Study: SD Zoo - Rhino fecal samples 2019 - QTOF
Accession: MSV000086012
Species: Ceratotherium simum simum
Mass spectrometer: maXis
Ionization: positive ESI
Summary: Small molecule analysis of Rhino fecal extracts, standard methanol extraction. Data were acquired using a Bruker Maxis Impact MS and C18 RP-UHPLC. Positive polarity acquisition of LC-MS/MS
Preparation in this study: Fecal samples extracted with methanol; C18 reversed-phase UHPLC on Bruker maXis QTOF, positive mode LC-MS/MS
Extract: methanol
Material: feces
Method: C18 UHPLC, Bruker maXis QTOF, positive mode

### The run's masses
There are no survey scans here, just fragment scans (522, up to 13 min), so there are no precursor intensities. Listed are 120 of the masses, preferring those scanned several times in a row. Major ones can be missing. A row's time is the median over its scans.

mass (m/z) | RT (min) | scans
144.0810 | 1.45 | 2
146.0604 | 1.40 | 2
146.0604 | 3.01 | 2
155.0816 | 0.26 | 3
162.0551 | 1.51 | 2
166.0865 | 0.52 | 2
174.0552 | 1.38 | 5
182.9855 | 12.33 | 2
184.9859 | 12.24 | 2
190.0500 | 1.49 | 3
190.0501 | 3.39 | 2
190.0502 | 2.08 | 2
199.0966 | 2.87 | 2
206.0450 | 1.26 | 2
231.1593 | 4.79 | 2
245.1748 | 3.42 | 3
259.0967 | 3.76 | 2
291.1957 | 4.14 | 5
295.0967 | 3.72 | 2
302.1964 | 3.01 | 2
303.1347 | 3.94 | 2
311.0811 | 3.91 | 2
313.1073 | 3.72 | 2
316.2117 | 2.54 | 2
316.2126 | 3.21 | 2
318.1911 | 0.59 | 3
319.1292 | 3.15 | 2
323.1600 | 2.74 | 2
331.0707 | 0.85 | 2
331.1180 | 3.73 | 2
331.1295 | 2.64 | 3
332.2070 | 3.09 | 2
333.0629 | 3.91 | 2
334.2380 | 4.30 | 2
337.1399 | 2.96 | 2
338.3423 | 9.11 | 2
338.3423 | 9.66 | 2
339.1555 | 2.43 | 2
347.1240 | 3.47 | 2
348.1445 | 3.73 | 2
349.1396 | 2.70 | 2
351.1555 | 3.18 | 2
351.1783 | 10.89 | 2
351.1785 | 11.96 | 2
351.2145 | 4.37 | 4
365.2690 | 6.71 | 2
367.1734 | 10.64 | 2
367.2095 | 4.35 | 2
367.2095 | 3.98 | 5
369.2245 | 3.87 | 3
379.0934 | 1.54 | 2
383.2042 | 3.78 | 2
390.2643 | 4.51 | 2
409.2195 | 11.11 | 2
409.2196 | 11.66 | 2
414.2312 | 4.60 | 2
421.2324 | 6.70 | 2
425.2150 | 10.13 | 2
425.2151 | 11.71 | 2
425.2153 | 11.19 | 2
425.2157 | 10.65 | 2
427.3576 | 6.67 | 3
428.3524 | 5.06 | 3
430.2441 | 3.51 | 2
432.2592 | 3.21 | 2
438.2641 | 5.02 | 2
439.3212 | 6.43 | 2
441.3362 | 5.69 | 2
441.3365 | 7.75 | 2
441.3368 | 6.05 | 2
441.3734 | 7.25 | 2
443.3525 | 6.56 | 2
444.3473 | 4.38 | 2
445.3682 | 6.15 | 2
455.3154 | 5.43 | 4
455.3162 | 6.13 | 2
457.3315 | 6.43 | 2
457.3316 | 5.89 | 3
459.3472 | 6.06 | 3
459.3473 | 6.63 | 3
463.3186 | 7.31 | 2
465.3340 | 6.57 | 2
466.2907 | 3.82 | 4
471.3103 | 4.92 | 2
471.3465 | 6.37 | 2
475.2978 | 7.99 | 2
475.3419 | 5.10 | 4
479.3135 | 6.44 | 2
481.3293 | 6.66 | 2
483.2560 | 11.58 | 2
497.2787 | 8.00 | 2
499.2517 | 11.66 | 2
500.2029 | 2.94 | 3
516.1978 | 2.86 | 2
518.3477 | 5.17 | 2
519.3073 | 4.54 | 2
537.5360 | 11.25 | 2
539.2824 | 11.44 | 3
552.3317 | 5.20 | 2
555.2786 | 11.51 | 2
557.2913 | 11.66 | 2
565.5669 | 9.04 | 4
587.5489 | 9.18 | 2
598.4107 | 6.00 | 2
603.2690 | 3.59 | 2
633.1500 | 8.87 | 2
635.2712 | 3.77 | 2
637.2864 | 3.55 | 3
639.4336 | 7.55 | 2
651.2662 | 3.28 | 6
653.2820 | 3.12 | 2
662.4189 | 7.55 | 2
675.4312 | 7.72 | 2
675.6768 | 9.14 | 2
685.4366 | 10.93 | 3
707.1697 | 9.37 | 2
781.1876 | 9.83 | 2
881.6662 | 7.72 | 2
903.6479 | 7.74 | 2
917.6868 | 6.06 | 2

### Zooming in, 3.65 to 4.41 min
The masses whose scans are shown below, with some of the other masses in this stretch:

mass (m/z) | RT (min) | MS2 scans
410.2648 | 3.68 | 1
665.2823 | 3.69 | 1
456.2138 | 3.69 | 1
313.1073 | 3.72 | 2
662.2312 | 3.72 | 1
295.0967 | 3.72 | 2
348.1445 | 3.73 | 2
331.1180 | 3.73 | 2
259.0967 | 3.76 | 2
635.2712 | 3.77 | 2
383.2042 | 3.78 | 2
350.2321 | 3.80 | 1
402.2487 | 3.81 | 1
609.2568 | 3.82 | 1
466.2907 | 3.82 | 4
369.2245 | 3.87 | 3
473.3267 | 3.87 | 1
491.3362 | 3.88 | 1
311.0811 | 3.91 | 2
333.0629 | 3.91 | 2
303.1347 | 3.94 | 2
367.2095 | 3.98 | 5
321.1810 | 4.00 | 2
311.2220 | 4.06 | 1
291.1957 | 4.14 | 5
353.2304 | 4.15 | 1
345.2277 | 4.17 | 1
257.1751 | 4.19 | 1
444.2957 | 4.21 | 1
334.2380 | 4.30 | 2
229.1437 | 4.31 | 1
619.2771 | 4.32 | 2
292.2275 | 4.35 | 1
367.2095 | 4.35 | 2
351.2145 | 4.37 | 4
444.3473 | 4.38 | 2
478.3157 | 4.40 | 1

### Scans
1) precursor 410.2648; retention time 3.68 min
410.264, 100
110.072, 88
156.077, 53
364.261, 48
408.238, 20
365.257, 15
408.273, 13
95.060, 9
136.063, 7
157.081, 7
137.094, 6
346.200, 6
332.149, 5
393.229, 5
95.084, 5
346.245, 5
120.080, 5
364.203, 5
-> Likely formula C21H35N3O5 ([M+H]+, ion C21H36N3O5+). Class: Carboxylic acids and derivatives.
Possible structures for C21H35N3O5 [M+H]+ (probability): O=C(O)CCCCCCCCCCCCCC(=O)NC(Cc1cnc[nH]1)C(=O)O (in silico) 0.12; none of these 0.88
Assigned peaks: 95.060 C5H7N2+; 110.072 C5H8N3+; 120.080 C8H10N+; 156.077 C6H10N3O2+; 364.261 C20H34N3O3+; 410.264 precursor

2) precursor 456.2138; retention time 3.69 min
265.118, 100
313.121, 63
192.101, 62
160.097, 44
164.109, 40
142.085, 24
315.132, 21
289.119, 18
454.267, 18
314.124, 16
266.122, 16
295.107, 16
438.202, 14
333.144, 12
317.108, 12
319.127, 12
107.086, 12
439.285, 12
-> Tentative composition C24H30N3O6+. This scan alone may not settle the call.

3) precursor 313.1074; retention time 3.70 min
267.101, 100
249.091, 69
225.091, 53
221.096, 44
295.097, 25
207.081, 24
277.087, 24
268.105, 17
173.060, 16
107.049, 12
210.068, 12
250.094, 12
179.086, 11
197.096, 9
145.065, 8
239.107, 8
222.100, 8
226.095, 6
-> Ion formula C18H17O5+; adduct and structure open.
Assigned peaks: 107.049 C7H7O+; 145.065 C10H9O+; 173.060 C11H9O2+; 179.086 C14H11+; 197.096 C14H13O+; 207.081 C15H11O+; 210.068 C14H10O2+•; 221.096 C16H13O+; 225.091 C15H13O2+; 239.107 C16H15O2+; 249.091 C17H13O2+; 267.101 C17H15O3+; 277.087 C18H13O3+; 295.097 C18H15O4+

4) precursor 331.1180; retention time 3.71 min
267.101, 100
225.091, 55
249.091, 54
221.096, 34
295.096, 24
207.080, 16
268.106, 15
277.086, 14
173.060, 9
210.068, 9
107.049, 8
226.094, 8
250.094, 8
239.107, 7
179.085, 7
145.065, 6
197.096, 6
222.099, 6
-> Likely formula C18H18O6 ([M+H]+, ion C18H19O6+).
Assigned peaks: 107.049 C7H7O+; 145.065 C10H9O+; 173.060 C11H9O2+; 179.085 C14H11+; 197.096 C14H13O+; 207.080 C15H11O+; 221.096 C16H13O+; 225.091 C15H13O2+; 239.107 C16H15O2+; 249.091 C17H13O2+; 267.101 C17H15O3+; 277.086 C18H13O3+

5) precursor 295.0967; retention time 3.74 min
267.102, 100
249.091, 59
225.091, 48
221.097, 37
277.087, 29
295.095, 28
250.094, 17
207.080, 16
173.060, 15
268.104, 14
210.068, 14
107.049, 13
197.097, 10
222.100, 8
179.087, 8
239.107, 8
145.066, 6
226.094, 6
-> Elutes with scan 4, and the two masses fit one molecule, C18H18O6, as [M+H]+ there and [M+H-2H2O]+ here. The ion is then C18H15O4+.
Assigned peaks: 107.049 C7H7O+; 145.066 C10H9O+; 173.060 C11H9O2+; 179.087 C14H11+; 197.097 C14H13O+; 207.080 C15H11O+; 210.068 C14H10O2+•; 221.097 C16H13O+; 225.091 C15H13O2+; 239.107 C16H15O2+; 249.091 C17H13O2+; 267.102 C17H15O3+; 277.087 C18H13O3+; 295.095 precursor

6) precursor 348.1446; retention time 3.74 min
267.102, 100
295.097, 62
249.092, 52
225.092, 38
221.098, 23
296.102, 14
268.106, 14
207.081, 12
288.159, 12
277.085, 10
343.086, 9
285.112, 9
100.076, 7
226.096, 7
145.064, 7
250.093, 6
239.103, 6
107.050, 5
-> Appears at about the same time as scan 4, and together they fit one molecule, C18H18O6, as [M+H]+ there and [M+NH4]+ here. That would make the ion C18H22NO6+.
Assigned peaks: 107.050 C7H7O+; 207.081 C15H11O+; 221.098 C16H13O+; 225.092 C15H13O2+; 249.092 C17H13O2+; 267.102 C17H15O3+; 285.112 C17H17O4+; 295.097 C18H15O4+

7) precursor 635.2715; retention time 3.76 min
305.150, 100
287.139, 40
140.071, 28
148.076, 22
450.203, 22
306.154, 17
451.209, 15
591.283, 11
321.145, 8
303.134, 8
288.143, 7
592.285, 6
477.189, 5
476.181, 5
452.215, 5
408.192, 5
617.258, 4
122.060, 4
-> Likely formula C33H38N4O9 ([M+H]+, ion C33H39N4O9+). Class: Tetrapyrroles and derivatives.
Assigned peaks: 140.071 C7H10NO2+; 148.076 C9H10NO+; 287.139 C16H19N2O3+; 303.134 C16H19N2O4+; 305.150 C16H21N2O4+; 321.145 C16H21N2O5+; 408.192 C23H26N3O4+; 450.203 C25H28N3O5+; 451.209 C22H31N2O8+; 477.189 C23H29N2O9+; 591.283 C32H39N4O7+

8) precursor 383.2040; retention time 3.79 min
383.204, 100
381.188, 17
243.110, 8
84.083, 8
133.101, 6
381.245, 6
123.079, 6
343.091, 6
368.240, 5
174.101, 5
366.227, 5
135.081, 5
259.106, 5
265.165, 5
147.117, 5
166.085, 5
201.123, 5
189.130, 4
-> Tentative composition C24H31O2S+. This scan alone may not settle the call.

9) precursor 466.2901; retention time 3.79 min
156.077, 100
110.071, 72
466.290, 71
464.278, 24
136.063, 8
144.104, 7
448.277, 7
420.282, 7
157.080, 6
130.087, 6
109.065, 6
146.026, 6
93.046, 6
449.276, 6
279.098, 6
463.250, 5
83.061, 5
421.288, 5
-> Likely formula C24H39N3O6 ([M+H]+, ion C24H40N3O6+). This scan alone may not settle the call.
Assigned peaks: 83.061 C4H7N2+; 93.046 C5H5N2+; 109.065 C7H9O+; 110.071 C5H8N3+; 130.087 C6H12NO2+; 156.077 C6H10N3O2+; 279.098 C13H15N2O5+; 466.290 precursor

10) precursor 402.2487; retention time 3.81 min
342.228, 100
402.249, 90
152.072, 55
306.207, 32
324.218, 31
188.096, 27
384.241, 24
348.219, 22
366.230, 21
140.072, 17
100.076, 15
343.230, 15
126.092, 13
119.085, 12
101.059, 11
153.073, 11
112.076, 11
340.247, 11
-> Likely formula C20H35NO7 ([M+H]+, ion C20H36NO7+).
Assigned peaks: 100.076 C5H10NO+; 101.059 C5H9O2+; 112.076 C6H10NO+; 119.085 C9H11+; 126.092 C7H12NO+; 152.072 C8H10NO2+; 306.207 C18H28NO3+; 324.218 C18H30NO4+; 342.228 C18H32NO5+; 348.219 C20H30NO4+; 366.230 C20H32NO5+; 402.249 precursor

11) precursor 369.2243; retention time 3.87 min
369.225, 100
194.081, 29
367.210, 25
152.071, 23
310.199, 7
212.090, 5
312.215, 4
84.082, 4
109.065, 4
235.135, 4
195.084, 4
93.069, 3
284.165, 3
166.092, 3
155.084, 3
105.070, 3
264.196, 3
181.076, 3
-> By mass alone: 152.071 C8H10NO2+, 105.070 C8H9+, 84.082 C5H10N+.

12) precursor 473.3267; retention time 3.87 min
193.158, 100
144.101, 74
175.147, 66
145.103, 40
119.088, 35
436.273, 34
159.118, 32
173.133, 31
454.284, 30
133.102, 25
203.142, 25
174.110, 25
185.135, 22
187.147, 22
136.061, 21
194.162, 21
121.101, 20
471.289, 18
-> Tentative composition C29H45O5+.

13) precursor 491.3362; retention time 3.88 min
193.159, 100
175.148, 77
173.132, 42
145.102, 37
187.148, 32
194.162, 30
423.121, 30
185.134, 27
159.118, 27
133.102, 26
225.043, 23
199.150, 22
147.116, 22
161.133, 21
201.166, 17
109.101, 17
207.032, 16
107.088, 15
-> By mass alone: 173.132 C13H17+, 161.133 C12H17+, 145.102 C11H13+, 133.102 C10H13+, 109.101 C8H13+.

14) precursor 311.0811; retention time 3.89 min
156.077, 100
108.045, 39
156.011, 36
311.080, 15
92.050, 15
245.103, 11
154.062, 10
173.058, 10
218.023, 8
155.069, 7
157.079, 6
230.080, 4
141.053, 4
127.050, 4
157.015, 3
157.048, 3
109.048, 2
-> Ion formula C12H15N4O4S+; adduct and structure open. Class: Benzene and substituted derivatives.
Assigned peaks: 92.050 C6H6N+; 108.045 C6H6NO+; 127.050 C5H7N2O2+; 154.062 C6H8N3O2+; 156.011 C6H6NO2S+; 156.077 C6H10N3O2+; 173.058 C9H7N3O+•; 218.023 C6H8N3O4S+; 245.103 C12H13N4O2+; 311.080 precursor

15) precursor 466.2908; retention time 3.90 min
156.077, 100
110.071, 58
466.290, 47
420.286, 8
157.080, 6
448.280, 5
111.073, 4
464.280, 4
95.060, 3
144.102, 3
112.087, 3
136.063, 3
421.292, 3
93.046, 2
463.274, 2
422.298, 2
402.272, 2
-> Likely formula C24H39N3O6 ([M+H]+, ion C24H40N3O6+). Class: Carboxylic acids and derivatives.
Assigned peaks: 110.071 C5H8N3+; 156.077 C6H10N3O2+; 420.286 C23H38N3O4+; 448.280 C24H38N3O5+; 466.290 precursor

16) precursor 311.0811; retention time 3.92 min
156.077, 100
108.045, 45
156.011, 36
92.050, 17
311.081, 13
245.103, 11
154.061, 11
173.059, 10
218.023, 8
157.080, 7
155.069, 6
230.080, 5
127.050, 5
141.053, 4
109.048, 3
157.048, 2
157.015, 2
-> Ion formula C12H15N4O4S+; adduct and structure open. Class: Benzene and substituted derivatives.
Assigned peaks: 92.050 C6H6N+; 108.045 C6H6NO+; 127.050 C5H7N2O2+; 154.061 C6H8N3O2+; 156.011 C6H6NO2S+; 156.077 C6H10N3O2+; 173.059 C9H7N3O+•; 218.023 C6H8N3O4S+; 245.103 C12H13N4O2+; 311.081 precursor

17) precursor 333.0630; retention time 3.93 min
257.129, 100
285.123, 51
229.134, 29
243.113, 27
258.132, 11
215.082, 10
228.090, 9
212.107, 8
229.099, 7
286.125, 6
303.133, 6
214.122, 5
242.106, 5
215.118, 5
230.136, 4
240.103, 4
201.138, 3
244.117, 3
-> Ion formula C12H14N4NaO4S+; adduct and structure open. Another ion of the same compound would help confirm this. Much of the strong signal is not assigned to this ion.

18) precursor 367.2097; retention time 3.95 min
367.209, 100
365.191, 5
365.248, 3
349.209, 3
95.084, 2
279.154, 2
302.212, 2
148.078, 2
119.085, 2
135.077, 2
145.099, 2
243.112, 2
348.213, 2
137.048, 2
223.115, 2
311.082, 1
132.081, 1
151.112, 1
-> By mass alone: 151.112 C10H15O+, 132.081 C9H10N+.

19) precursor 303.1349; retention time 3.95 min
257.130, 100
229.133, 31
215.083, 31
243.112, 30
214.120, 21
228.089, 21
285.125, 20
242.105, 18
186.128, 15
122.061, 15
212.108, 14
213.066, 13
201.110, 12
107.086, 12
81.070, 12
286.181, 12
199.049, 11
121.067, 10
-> Likely formula C16H18N2O4 ([M+H]+, ion C16H19N2O4+).
Possible structures for C16H18N2O4 [M+H]+ (probability): C=CC1=C(C)C(=O)NC1=CC1=C(C)C(CCC(=O)O)C(=O)N1 0.14; C=CC1=C(C)C(=CC2=C(C)C(CCC(=O)O)C(=O)N2)NC1=O 0.13; none of these 0.73
Assigned peaks: 81.070 C6H9+; 107.086 C8H11+; 122.061 C7H8NO+; 186.128 C13H16N+; 212.108 C14H14NO+; 213.066 C12H9N2O2+; 215.083 C12H11N2O2+; 228.089 C13H12N2O2+•; 242.105 C14H14N2O2+•; 257.130 C15H17N2O2+

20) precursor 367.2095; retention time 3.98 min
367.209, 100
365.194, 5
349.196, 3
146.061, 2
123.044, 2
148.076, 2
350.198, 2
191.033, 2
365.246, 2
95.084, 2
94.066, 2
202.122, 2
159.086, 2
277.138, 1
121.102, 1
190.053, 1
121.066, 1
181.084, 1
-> By mass alone: 148.076 C9H10NO+, 123.044 C7H7O2+, 94.066 C6H8N+.

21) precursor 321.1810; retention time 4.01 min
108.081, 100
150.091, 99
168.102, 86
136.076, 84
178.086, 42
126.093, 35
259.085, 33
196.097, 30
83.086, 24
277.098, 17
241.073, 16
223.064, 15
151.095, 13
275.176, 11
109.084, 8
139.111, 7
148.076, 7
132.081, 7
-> Likely formula C17H24N2O4 ([M+H]+, ion C17H25N2O4+).
Assigned peaks: 83.086 C6H11+; 108.081 C7H10N+; 126.093 C7H12NO+; 132.081 C9H10N+; 136.076 C8H10NO+; 139.111 C9H15O+; 148.076 C9H10NO+; 150.091 C9H12NO+; 168.102 C9H14NO2+; 178.086 C10H12NO2+; 196.097 C10H14NO3+; 275.176 C16H23N2O2+

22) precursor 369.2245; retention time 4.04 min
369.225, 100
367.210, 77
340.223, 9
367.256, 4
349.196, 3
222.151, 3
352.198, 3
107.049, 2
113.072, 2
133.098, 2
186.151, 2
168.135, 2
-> Tentative composition C18H34NaO6+. This scan alone may not settle the call.

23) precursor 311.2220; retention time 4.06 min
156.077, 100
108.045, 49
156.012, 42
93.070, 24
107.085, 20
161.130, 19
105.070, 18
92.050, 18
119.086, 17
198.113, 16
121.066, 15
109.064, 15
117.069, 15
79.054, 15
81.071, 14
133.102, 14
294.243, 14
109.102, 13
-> Tentative composition C18H31O4+.

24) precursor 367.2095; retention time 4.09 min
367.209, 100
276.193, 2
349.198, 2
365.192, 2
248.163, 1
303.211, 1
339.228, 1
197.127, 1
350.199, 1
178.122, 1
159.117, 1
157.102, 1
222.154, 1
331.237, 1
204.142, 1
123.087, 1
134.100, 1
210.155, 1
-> Tentative composition C18H32NaO6+.

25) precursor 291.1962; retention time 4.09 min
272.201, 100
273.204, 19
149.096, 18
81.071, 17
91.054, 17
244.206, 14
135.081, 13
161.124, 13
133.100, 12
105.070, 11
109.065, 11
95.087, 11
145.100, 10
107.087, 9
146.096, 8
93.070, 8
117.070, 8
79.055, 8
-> Tentative composition C18H27O3+.

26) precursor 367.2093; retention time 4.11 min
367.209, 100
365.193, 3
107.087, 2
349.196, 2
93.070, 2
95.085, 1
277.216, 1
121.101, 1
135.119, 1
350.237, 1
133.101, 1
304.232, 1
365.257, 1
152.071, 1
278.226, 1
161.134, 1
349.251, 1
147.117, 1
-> By mass alone: 152.071 C8H10NO2+, 147.117 C11H15+, 121.101 C9H13+, 95.085 C7H11+, 93.070 C7H9+.

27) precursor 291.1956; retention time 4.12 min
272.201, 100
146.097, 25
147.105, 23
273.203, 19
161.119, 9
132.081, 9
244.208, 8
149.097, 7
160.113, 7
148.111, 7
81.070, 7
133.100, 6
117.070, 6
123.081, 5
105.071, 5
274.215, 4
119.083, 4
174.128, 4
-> Ion formula C18H27O3+; adduct and structure open. This scan alone may not settle the call.

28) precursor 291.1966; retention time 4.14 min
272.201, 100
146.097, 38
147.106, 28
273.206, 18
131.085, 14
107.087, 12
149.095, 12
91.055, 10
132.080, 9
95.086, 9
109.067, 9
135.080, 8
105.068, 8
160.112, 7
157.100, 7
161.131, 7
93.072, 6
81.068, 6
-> Tentative composition C18H27O3+. This scan alone may not settle the call.

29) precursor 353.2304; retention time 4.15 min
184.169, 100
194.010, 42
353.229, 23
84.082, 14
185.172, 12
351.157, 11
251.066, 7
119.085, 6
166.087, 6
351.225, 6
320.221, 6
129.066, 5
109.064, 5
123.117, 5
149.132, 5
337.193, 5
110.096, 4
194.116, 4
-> By mass alone: 129.066 C5H9N2O2+, 123.117 C9H15+.

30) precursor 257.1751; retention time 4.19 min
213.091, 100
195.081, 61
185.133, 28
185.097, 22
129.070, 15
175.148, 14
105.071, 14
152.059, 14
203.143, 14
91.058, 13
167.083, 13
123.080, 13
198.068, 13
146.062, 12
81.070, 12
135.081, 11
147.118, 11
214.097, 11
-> Tentative composition C14H25O4+. Much of the strong signal is not assigned to this ion.

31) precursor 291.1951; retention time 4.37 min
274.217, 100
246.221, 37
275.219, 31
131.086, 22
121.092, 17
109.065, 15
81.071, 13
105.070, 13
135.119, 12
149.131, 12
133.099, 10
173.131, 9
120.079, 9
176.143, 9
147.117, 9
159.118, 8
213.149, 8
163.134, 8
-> Ion formula C18H27O3+; adduct and structure open. This scan alone may not settle the call. Much of the strong signal is not assigned to this ion.

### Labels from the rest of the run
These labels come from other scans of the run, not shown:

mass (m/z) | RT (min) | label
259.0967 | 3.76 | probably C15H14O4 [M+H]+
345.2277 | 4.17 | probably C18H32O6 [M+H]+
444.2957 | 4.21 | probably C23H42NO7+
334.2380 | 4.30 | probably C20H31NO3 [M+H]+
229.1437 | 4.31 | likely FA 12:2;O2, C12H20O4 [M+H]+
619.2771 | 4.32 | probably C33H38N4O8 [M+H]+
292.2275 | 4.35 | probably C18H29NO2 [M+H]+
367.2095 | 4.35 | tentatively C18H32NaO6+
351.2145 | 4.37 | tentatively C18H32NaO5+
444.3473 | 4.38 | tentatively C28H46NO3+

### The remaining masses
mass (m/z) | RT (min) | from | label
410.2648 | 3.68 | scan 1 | probably C21H35N3O5 [M+H]+
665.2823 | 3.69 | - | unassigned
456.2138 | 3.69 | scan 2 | tentatively C24H30N3O6+
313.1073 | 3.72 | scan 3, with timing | probably [M+H-H2O]+ of the molecule that gives 331.1180 (C18H18O6)
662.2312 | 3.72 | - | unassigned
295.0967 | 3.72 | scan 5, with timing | probably [M+H-2H2O]+ of the molecule that gives 331.1180 (C18H18O6)
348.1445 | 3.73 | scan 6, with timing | probably [M+NH4]+ of the molecule that gives 331.1180 (C18H18O6)
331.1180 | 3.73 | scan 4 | probably C18H18O6 [M+H]+
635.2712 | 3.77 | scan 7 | probably C33H38N4O9 [M+H]+
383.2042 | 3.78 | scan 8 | tentatively C24H31O2S+
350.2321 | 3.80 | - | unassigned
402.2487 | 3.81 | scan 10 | probably C20H35NO7 [M+H]+
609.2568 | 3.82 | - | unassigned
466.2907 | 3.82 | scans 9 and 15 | probably C24H39N3O6 [M+H]+
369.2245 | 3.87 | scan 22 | tentatively C18H34NaO6+
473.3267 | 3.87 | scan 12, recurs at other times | tentatively C29H45O5+ (perhaps background, or a peak's tail)
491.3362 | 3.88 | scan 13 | unassigned
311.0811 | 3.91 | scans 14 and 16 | C12H15N4O4S+
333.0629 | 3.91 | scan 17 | probably C12H14N4NaO4S+ (the spectrum may be mixed)
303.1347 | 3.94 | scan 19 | probably C16H18N2O4 [M+H]+
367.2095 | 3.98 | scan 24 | tentatively C18H32NaO6+
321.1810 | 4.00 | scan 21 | probably C17H24N2O4 [M+H]+
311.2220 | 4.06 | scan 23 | tentatively C18H31O4+
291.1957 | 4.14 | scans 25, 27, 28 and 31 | tentatively C18H27O3+
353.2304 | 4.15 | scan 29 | unassigned
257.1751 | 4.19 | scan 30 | tentatively C14H25O4+ (the spectrum may be mixed)
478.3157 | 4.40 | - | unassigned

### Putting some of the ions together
- At 3.73 min, 4 masses probably come from one molecule, C18H18O6: 331.1180 [M+H]+, 348.1445 [M+NH4]+, 313.1073 [M+H-H2O]+ and 295.0967 [M+H-2H2O]+.